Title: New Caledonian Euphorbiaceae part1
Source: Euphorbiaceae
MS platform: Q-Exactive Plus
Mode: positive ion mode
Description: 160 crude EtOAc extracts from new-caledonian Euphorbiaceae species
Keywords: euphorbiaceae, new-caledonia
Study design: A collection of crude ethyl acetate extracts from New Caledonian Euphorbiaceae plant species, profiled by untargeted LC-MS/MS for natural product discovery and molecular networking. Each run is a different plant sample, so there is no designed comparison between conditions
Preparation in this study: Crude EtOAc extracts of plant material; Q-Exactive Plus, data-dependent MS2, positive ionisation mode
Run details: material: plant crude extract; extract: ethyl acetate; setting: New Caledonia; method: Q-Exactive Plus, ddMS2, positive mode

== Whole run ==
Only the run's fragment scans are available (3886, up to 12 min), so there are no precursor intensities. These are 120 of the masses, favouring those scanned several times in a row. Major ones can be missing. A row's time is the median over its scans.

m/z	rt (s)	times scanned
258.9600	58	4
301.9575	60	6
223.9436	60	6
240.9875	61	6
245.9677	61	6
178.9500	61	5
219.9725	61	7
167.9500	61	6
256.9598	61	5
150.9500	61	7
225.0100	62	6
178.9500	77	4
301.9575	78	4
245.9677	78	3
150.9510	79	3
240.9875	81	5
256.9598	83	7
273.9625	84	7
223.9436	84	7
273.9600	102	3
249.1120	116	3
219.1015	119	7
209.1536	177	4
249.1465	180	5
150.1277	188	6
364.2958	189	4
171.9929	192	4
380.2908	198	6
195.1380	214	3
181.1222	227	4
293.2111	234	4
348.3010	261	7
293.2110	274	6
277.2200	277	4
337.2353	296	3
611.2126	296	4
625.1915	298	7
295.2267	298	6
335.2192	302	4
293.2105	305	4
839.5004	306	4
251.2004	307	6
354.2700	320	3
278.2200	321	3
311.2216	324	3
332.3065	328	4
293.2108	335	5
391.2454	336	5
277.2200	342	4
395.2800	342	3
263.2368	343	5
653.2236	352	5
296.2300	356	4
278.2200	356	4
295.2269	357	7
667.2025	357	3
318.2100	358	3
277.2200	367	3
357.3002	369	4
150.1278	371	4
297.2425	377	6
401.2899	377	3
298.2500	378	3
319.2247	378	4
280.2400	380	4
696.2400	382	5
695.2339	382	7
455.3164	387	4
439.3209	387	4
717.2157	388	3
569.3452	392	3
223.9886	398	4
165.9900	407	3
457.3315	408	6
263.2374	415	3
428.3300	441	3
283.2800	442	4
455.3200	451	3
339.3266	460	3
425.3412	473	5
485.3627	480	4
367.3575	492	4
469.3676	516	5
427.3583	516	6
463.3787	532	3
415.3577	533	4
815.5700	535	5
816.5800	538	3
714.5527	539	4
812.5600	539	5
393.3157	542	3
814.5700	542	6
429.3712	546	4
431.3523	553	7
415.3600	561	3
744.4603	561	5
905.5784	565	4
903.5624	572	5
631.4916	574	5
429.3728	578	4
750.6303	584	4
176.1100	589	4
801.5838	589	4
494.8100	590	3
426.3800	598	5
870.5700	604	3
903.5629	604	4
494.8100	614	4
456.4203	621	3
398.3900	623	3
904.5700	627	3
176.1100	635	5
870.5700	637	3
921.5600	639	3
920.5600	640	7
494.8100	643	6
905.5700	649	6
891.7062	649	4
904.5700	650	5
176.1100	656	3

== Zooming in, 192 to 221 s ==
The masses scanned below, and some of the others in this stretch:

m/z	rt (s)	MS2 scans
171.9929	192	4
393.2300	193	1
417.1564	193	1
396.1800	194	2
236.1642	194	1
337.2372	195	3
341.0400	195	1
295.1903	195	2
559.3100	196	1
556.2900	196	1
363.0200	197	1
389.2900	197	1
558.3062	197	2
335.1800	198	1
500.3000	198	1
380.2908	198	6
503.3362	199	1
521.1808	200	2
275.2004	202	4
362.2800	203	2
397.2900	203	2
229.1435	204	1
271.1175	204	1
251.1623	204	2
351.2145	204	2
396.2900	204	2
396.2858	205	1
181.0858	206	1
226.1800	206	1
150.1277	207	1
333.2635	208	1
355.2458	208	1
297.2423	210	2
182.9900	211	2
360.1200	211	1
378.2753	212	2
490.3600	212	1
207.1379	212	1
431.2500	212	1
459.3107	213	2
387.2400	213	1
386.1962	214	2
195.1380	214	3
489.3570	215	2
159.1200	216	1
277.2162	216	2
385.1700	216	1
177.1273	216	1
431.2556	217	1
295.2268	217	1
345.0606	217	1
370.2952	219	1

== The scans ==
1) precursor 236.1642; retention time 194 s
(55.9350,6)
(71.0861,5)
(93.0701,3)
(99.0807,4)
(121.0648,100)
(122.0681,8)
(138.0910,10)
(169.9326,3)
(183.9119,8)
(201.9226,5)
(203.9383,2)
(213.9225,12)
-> By mass alone: 121.0648 C8H9O+. No formula scored well. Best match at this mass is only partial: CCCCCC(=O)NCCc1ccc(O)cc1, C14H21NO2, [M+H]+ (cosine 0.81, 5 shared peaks).

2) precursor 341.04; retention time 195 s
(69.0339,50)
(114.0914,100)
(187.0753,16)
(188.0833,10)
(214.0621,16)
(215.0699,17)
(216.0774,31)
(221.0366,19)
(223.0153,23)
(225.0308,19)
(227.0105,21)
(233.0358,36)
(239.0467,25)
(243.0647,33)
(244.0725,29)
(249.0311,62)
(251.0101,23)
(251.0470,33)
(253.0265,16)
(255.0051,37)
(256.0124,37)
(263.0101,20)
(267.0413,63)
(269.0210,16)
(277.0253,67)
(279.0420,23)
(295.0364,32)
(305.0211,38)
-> By mass alone: 114.0914 C6H12NO+, 69.0339 C4H5O+. No formula scored well. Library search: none.

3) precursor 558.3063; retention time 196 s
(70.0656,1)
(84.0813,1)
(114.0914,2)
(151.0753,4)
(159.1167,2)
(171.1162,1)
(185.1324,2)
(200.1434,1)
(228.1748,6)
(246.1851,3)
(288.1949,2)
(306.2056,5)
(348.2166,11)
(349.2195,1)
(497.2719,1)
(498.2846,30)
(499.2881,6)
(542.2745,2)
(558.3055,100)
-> By mass alone: 159.1167 C12H15+, 114.0914 C6H12NO+. No formula scored well. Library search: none.

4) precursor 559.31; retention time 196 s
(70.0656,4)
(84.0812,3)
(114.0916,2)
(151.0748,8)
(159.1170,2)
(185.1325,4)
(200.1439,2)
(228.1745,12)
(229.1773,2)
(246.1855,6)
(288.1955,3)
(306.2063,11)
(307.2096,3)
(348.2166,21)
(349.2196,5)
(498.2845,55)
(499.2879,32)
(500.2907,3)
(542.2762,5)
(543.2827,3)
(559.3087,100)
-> C31H44NO8+; most likely C31H43NO8 as [M+H]+. No structure assigned. Confidence 0.82. Likely class: Prenol lipids. What was isolated is the M+1 isotope of that ion.

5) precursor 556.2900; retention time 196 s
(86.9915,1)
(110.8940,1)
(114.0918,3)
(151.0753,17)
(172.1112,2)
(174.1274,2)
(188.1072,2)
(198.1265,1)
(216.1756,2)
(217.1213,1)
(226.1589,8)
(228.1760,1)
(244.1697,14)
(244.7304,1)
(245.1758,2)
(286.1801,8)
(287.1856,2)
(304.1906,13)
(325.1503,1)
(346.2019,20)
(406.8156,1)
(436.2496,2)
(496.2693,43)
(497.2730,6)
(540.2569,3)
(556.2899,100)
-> By mass alone: 114.0918 C6H12NO+. No formula scored well. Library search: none.

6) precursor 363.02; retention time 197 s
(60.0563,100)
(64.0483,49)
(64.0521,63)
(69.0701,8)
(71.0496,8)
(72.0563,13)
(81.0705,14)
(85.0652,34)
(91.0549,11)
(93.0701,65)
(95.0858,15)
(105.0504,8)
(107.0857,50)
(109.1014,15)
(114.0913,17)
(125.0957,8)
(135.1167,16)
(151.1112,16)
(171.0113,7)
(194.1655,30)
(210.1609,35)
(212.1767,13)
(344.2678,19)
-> By mass alone: 109.1014 C8H13+, 107.0857 C8H11+, 95.0858 C7H11+, 93.0701 C7H9+, 91.0549 C7H7+, 85.0652 C5H9O+, 81.0705 C6H9+, 71.0496 C4H7O+, 69.0701 C5H9+. No formula scored well. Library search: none.

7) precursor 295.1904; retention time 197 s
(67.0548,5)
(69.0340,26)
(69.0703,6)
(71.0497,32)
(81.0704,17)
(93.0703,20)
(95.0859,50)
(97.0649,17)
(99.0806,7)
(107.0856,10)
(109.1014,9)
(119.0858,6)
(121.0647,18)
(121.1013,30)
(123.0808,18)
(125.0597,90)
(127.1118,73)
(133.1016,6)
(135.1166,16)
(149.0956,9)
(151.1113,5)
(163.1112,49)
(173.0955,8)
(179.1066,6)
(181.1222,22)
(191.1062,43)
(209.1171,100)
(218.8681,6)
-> By mass alone: 127.1118 C8H15O+, 125.0597 C7H9O2+, 123.0808 C8H11O+, 119.0858 C9H11+, 109.1014 C8H13+, 107.0856 C8H11+, 99.0806 C6H11O+, 97.0649 C6H9O+, 95.0859 C7H11+, 93.0703 C7H9+, 81.0704 C6H9+, 71.0497 C4H7O+, 69.0703 C5H9+, 69.0340 C4H5O+, 67.0548 C5H7+. No formula scored well. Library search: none.

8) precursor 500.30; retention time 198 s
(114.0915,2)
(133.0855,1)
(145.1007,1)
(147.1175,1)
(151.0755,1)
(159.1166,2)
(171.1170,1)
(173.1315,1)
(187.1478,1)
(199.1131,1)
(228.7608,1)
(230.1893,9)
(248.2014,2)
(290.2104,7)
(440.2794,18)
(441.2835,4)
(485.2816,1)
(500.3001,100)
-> By mass alone: 159.1166 C12H15+, 114.0915 C6H12NO+. No formula scored well. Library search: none.

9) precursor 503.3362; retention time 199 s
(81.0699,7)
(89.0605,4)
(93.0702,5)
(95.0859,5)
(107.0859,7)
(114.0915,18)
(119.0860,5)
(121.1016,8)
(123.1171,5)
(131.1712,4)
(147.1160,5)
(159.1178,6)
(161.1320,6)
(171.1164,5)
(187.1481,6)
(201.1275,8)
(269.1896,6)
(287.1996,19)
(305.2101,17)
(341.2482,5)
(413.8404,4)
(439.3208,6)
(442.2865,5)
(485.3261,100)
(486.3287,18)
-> By mass alone: 171.1164 C13H15+, 159.1178 C12H15+, 114.0915 C6H12NO+, 107.0859 C8H11+, 93.0702 C7H9+, 81.0699 C6H9+. No formula scored well. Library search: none.

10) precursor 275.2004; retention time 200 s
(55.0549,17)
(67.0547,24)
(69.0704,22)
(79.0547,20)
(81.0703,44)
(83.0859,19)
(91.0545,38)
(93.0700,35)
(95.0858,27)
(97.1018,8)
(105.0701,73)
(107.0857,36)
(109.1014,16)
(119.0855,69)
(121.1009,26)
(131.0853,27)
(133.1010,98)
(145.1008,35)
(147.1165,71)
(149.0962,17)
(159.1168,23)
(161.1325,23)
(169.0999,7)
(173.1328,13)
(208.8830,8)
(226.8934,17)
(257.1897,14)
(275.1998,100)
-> C18H28O3, seen as [M+H-H2O]+: FA 18:4;O. (fatty acid).
Assigned peaks: 55.0549: C4H7+; 67.0547: C5H7+; 69.0704: C5H9+; 79.0547: C6H7+ (C12H20O2 lost); 81.0703: C6H9+ (C12H18O2 lost); 83.0859: C6H11+ (C12H16O2 lost); 91.0545: C7H7+ (C11H20O2 lost); 93.0700: C7H9+ (C11H18O2 lost); 95.0858: C7H11+ (C11H16O2 lost); 97.1018: C7H13+ (C11H14O2 lost); 105.0701: C8H9+ (C10H18O2 lost); 107.0857: C8H11+ (C10H16O2 lost); 109.1014: C8H13+ (C10H14O2 lost); 119.0855: C9H11+ (C9H16O2 lost); 131.0853: C10H11+ (C8H16O2 lost); 145.1008: C11H13+ (C7H14O2 lost); 149.0962: C10H13O+ (C8H14O lost); 159.1168: C12H15+ (C6H12O2 lost); 161.1325: C12H17+ (C6H10O2 lost); 173.1328: C13H17+ (C5H10O2 lost); 257.1897: C18H25O+ (H2O lost); 275.1998: C18H27O2+ (precursor)

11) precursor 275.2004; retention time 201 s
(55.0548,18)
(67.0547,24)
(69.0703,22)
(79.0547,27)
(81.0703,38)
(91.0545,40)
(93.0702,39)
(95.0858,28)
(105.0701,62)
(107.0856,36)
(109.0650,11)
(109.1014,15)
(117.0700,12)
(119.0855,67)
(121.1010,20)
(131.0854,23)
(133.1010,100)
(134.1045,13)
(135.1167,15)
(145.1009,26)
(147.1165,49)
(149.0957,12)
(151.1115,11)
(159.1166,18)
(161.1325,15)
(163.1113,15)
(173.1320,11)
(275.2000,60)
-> FA 18:4;O, C18H28O3, [M+H-H2O]+ (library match). (fatty acid).
Assigned peaks: 55.0548: C4H7+; 67.0547: C5H7+; 69.0703: C5H9+; 79.0547: C6H7+ (C12H20O2 lost); 81.0703: C6H9+ (C12H18O2 lost); 91.0545: C7H7+ (C11H20O2 lost); 93.0702: C7H9+ (C11H18O2 lost); 95.0858: C7H11+ (C11H16O2 lost); 105.0701: C8H9+ (C10H18O2 lost); 107.0856: C8H11+ (C10H16O2 lost); 109.0650: C7H9O+ (C11H18O lost); 109.1014: C8H13+ (C10H14O2 lost); 117.0700: C9H9+ (C9H18O2 lost); 119.0855: C9H11+ (C9H16O2 lost); 131.0854: C10H11+ (C8H16O2 lost); 145.1009: C11H13+ (C7H14O2 lost); 149.0957: C10H13O+ (C8H14O lost); 159.1166: C12H15+ (C6H12O2 lost); 161.1325: C12H17+ (C6H10O2 lost); 163.1113: C11H15O+ (C7H12O lost); 173.1320: C13H17+ (C5H10O2 lost); 275.2000: C18H27O2+ (precursor)

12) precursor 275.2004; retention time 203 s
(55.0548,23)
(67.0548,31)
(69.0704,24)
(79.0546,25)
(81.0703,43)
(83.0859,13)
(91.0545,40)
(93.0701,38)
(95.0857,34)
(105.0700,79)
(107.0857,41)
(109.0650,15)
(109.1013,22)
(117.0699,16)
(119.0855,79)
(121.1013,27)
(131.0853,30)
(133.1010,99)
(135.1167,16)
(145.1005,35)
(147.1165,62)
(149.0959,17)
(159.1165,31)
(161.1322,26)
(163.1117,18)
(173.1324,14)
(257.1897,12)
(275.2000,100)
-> Lipid FA 18:4;O (C18H28O3, [M+H-H2O]+), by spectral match. Compound class: fatty acid.
Assigned peaks: 55.0548: C4H7+; 67.0548: C5H7+; 69.0704: C5H9+; 79.0546: C6H7+ (C12H20O2 lost); 81.0703: C6H9+ (C12H18O2 lost); 83.0859: C6H11+ (C12H16O2 lost); 91.0545: C7H7+ (C11H20O2 lost); 93.0701: C7H9+ (C11H18O2 lost); 95.0857: C7H11+ (C11H16O2 lost); 105.0700: C8H9+ (C10H18O2 lost); 107.0857: C8H11+ (C10H16O2 lost); 109.0650: C7H9O+ (C11H18O lost); 109.1013: C8H13+ (C10H14O2 lost); 117.0699: C9H9+ (C9H18O2 lost); 119.0855: C9H11+ (C9H16O2 lost); 131.0853: C10H11+ (C8H16O2 lost); 145.1005: C11H13+ (C7H14O2 lost); 149.0959: C10H13O+ (C8H14O lost); 159.1165: C12H15+ (C6H12O2 lost); 161.1322: C12H17+ (C6H10O2 lost); 163.1117: C11H15O+ (C7H12O lost); 173.1324: C13H17+ (C5H10O2 lost); 257.1897: C18H25O+ (H2O lost); 275.2000: C18H27O2+ (precursor)

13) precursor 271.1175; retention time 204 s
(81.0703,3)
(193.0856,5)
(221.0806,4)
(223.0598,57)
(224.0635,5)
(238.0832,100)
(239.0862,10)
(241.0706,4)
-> No formula scored well. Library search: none.

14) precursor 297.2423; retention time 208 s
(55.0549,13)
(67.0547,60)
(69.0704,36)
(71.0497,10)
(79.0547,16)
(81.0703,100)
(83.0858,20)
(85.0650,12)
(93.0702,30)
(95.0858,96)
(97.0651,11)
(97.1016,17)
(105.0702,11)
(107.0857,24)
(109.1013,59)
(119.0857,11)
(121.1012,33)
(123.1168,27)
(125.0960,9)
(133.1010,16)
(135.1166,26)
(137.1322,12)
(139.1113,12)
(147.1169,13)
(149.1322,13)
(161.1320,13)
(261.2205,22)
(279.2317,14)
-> C18H32O3, seen as [M+H]+: FA 18:2;O. Belongs to fatty acid.
Assigned peaks: 55.0549: C4H7+; 67.0547: C5H7+; 69.0704: C5H9+; 71.0497: C4H7O+; 79.0547: C6H7+; 81.0703: C6H9+; 83.0858: C6H11+; 85.0650: C5H9O+; 93.0702: C7H9+; 95.0858: C7H11+; 97.0651: C6H9O+; 97.1016: C7H13+; 105.0702: C8H9+; 107.0857: C8H11+ (C10H22O3 lost); 109.1013: C8H13+ (C10H20O3 lost); 119.0857: C9H11+; 125.0960: C8H13O+ (C10H20O2 lost); 137.1322: C10H17+ (C8H16O3 lost); 139.1113: C9H15O+ (C9H18O2 lost); 149.1322: C11H17+ (C7H16O3 lost); 161.1320: C12H17+; 261.2205: C18H29O+ (2 H2O lost); 279.2317: C18H31O2+ (H2O lost)

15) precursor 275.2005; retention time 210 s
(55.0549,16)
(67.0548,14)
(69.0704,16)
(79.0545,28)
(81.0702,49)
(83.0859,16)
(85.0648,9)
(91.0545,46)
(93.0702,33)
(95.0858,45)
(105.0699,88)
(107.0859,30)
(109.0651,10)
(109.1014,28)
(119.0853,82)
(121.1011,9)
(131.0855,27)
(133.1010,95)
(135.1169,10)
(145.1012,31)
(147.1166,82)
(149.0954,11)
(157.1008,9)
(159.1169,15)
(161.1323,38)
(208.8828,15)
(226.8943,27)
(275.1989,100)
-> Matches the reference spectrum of FA 18:4;O: C18H28O3, ion [M+H-H2O]+. The places of the oxygens and of any double bond are not determined. Belongs to fatty acid.
Assigned peaks: 55.0549: C4H7+; 67.0548: C5H7+; 69.0704: C5H9+; 79.0545: C6H7+ (C12H20O2 lost); 81.0702: C6H9+ (C12H18O2 lost); 83.0859: C6H11+ (C12H16O2 lost); 91.0545: C7H7+ (C11H20O2 lost); 93.0702: C7H9+ (C11H18O2 lost); 95.0858: C7H11+ (C11H16O2 lost); 105.0699: C8H9+ (C10H18O2 lost); 107.0859: C8H11+ (C10H16O2 lost); 109.0651: C7H9O+ (C11H18O lost); 109.1014: C8H13+ (C10H14O2 lost); 119.0853: C9H11+ (C9H16O2 lost); 131.0855: C10H11+ (C8H16O2 lost); 145.1012: C11H13+ (C7H14O2 lost); 149.0954: C10H13O+ (C8H14O lost); 157.1008: C12H13+ (C6H14O2 lost); 159.1169: C12H15+ (C6H12O2 lost); 161.1323: C12H17+ (C6H10O2 lost); 275.1989: C18H27O2+ (precursor)

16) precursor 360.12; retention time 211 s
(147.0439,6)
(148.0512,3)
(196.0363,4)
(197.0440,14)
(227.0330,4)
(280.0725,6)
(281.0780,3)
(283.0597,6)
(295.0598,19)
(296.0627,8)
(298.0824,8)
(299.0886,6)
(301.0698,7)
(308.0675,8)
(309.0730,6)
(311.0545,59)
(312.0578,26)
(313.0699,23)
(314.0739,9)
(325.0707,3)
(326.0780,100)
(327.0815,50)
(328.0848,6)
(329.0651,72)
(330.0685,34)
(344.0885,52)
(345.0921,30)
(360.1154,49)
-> No formula scored well. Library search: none.

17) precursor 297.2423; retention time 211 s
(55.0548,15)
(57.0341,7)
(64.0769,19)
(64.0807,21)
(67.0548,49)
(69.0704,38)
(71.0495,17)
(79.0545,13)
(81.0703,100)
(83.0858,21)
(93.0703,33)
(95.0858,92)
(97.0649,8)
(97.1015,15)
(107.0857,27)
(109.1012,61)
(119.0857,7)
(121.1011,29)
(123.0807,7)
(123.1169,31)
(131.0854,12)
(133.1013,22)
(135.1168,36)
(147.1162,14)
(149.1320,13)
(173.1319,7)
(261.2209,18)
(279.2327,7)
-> [M+H]+ of FA 18:2;O, C18H32O3; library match, given at the level the spectrum supports. The places of the oxygens and of any double bond are not determined. Compound class: fatty acid.
Assigned peaks: 55.0548: C4H7+; 67.0548: C5H7+; 69.0704: C5H9+; 71.0495: C4H7O+; 79.0545: C6H7+; 81.0703: C6H9+; 83.0858: C6H11+; 93.0703: C7H9+; 95.0858: C7H11+; 97.0649: C6H9O+; 97.1015: C7H13+; 107.0857: C8H11+ (C10H22O3 lost); 109.1012: C8H13+ (C10H20O3 lost); 119.0857: C9H11+; 131.0854: C10H11+; 149.1320: C11H17+ (C7H16O3 lost); 261.2209: C18H29O+ (2 H2O lost); 279.2327: C18H31O2+ (H2O lost)

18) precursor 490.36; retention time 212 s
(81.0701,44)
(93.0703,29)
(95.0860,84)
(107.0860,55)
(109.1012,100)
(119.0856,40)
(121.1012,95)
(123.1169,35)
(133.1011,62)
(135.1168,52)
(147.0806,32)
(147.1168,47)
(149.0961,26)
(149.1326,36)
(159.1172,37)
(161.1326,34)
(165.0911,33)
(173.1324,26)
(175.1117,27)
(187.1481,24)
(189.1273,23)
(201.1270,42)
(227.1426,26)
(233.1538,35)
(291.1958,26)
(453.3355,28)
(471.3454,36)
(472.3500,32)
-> Best ion formula, uncertain: C30H49O5+. What was isolated is the M+1 isotope of that ion. Confidence 0.89.

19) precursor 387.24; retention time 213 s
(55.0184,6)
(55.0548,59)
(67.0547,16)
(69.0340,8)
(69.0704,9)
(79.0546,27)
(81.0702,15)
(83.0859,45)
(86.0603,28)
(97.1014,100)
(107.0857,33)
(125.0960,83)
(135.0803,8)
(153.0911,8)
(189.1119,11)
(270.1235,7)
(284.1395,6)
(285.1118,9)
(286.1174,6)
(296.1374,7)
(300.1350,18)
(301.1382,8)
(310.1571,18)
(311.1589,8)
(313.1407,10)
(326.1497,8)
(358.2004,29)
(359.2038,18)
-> By mass alone: 107.0857 C8H11+, 97.1014 C7H13+, 86.0603 C4H8NO+, 83.0859 C6H11+, 81.0702 C6H9+, 79.0546 C6H7+, 69.0704 C5H9+, 69.0340 C4H5O+, 67.0547 C5H7+, 55.0548 C4H7+, 55.0184 C3H3O+. No formula scored well. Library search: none.

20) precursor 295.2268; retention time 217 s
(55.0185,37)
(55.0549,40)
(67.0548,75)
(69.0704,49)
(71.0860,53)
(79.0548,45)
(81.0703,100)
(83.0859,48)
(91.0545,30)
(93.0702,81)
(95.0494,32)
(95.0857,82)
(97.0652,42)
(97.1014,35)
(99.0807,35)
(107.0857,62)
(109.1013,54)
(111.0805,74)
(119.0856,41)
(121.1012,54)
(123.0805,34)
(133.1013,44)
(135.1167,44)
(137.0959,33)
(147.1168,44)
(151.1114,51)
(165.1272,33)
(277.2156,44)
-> [M+H]+ of FA 18:3;O, C18H30O3; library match, given at the level the spectrum supports. Only the carbons, unsaturation and extra oxygens of the chain are known. Compound class: fatty acid.
Assigned peaks: 55.0549: C4H7+; 67.0548: C5H7+; 69.0704: C5H9+; 71.0860: C5H11+; 79.0548: C6H7+; 81.0703: C6H9+; 83.0859: C6H11+; 91.0545: C7H7+; 93.0702: C7H9+; 95.0494: C6H7O+; 95.0857: C7H11+; 97.0652: C6H9O+ (C12H22O2 lost); 97.1014: C7H13+ (C11H18O3 lost); 99.0807: C6H11O+ (C12H20O2 lost); 107.0857: C8H11+ (C10H20O3 lost); 109.1013: C8H13+ (C10H18O3 lost); 119.0856: C9H11+ (C9H20O3 lost); 123.0805: C8H11O+ (C10H20O2 lost); 137.0959: C9H13O+ (C9H18O2 lost); 151.1114: C10H15O+ (C8H16O2 lost); 165.1272: C11H17O+ (C7H14O2 lost); 277.2156: C18H29O2+ (H2O lost)

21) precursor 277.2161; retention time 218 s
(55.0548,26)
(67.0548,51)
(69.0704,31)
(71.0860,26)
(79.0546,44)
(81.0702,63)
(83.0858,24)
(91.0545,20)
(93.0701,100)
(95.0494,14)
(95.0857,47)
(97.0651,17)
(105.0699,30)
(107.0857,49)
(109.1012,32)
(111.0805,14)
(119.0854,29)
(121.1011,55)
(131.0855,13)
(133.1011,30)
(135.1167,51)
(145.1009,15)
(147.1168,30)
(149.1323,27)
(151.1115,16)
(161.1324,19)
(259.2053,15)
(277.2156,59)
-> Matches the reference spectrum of FA 18:4: C18H28O2, ion [M+H]+. The chain is known only by its carbons and double bonds. Class: fatty acid.
Assigned peaks: 55.0548: C4H7+; 67.0548: C5H7+; 69.0704: C5H9+; 71.0860: C5H11+; 79.0546: C6H7+ (C12H22O2 lost); 81.0702: C6H9+ (C12H20O2 lost); 83.0858: C6H11+ (C12H18O2 lost); 91.0545: C7H7+ (C11H22O2 lost); 93.0701: C7H9+ (C11H20O2 lost); 95.0494: C6H7O+ (C12H22O lost); 95.0857: C7H11+ (C11H18O2 lost); 97.0651: C6H9O+ (C12H20O lost); 105.0699: C8H9+ (C10H20O2 lost); 107.0857: C8H11+ (C10H18O2 lost); 109.1012: C8H13+ (C10H16O2 lost); 111.0805: C7H11O+ (C11H18O lost); 119.0854: C9H11+ (C9H18O2 lost); 131.0855: C10H11+ (C8H18O2 lost); 145.1009: C11H13+ (C7H16O2 lost); 149.1323: C11H17+ (C7H12O2 lost); 151.1115: C10H15O+ (C8H14O lost); 161.1324: C12H17+ (C6H12O2 lost); 259.2053: C18H27O+ (H2O lost); 277.2156: C18H29O2+ (precursor)

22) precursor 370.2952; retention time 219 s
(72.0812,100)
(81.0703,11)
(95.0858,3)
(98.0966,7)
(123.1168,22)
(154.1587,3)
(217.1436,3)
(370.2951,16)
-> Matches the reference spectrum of Methyl 1,2,2,6,6-pentamethyl-4-piperidinyl sebacate. Formula C21H39NO4, ion [M+H]+, structure COC(=O)CCCCCCCCC(=O)OC1CC(C)(C)N(C)C(C)(C)C1.
Assigned peaks: 72.0812: C4H10N+; 81.0703: C6H9+; 95.0858: C7H11+; 98.0966: C6H12N+; 154.1587: C10H20N+; 370.2951: C21H40NO4+ (precursor)

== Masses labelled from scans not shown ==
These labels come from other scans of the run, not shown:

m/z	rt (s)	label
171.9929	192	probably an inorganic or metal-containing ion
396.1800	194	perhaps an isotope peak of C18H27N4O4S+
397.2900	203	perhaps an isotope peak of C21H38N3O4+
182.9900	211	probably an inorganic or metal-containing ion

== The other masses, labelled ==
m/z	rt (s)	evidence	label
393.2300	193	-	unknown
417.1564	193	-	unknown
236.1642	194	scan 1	unknown
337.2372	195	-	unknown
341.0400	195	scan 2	unknown
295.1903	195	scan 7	unknown
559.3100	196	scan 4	perhaps an isotope peak of C31H44NO8+
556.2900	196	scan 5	unknown
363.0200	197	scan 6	unknown
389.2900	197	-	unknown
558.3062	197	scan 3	unknown
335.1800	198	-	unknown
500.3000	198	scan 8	unknown
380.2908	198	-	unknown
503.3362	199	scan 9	unknown
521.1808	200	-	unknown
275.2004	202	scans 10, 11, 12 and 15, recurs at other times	putatively FA 18:4;O, C18H28O3 [M+H-H2O]+ (perhaps background, or a peak's tail)
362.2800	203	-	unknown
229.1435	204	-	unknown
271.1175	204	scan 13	unknown
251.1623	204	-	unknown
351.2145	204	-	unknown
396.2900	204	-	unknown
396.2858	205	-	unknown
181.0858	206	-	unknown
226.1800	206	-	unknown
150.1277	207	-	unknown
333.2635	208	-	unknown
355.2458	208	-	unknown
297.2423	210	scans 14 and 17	putatively FA 18:2;O, C18H32O3 [M+H]+
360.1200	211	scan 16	unknown
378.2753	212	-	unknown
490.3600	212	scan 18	perhaps an isotope peak of C30H49O5+
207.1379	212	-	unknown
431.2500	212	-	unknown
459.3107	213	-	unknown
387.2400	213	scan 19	unknown
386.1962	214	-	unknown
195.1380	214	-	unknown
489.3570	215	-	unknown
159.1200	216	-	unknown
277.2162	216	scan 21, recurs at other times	putatively FA 18:4, C18H28O2 [M+H]+ (perhaps background, or a peak's tail)
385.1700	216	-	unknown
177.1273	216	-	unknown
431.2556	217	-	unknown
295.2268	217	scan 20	putatively FA 18:3;O, C18H30O3 [M+H]+
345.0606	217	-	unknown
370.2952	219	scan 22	putatively Methyl 1,2,2,6,6-pentamethyl-4-piperidinyl sebacate, C21H39NO4 [M+H]+, usually a lab contaminant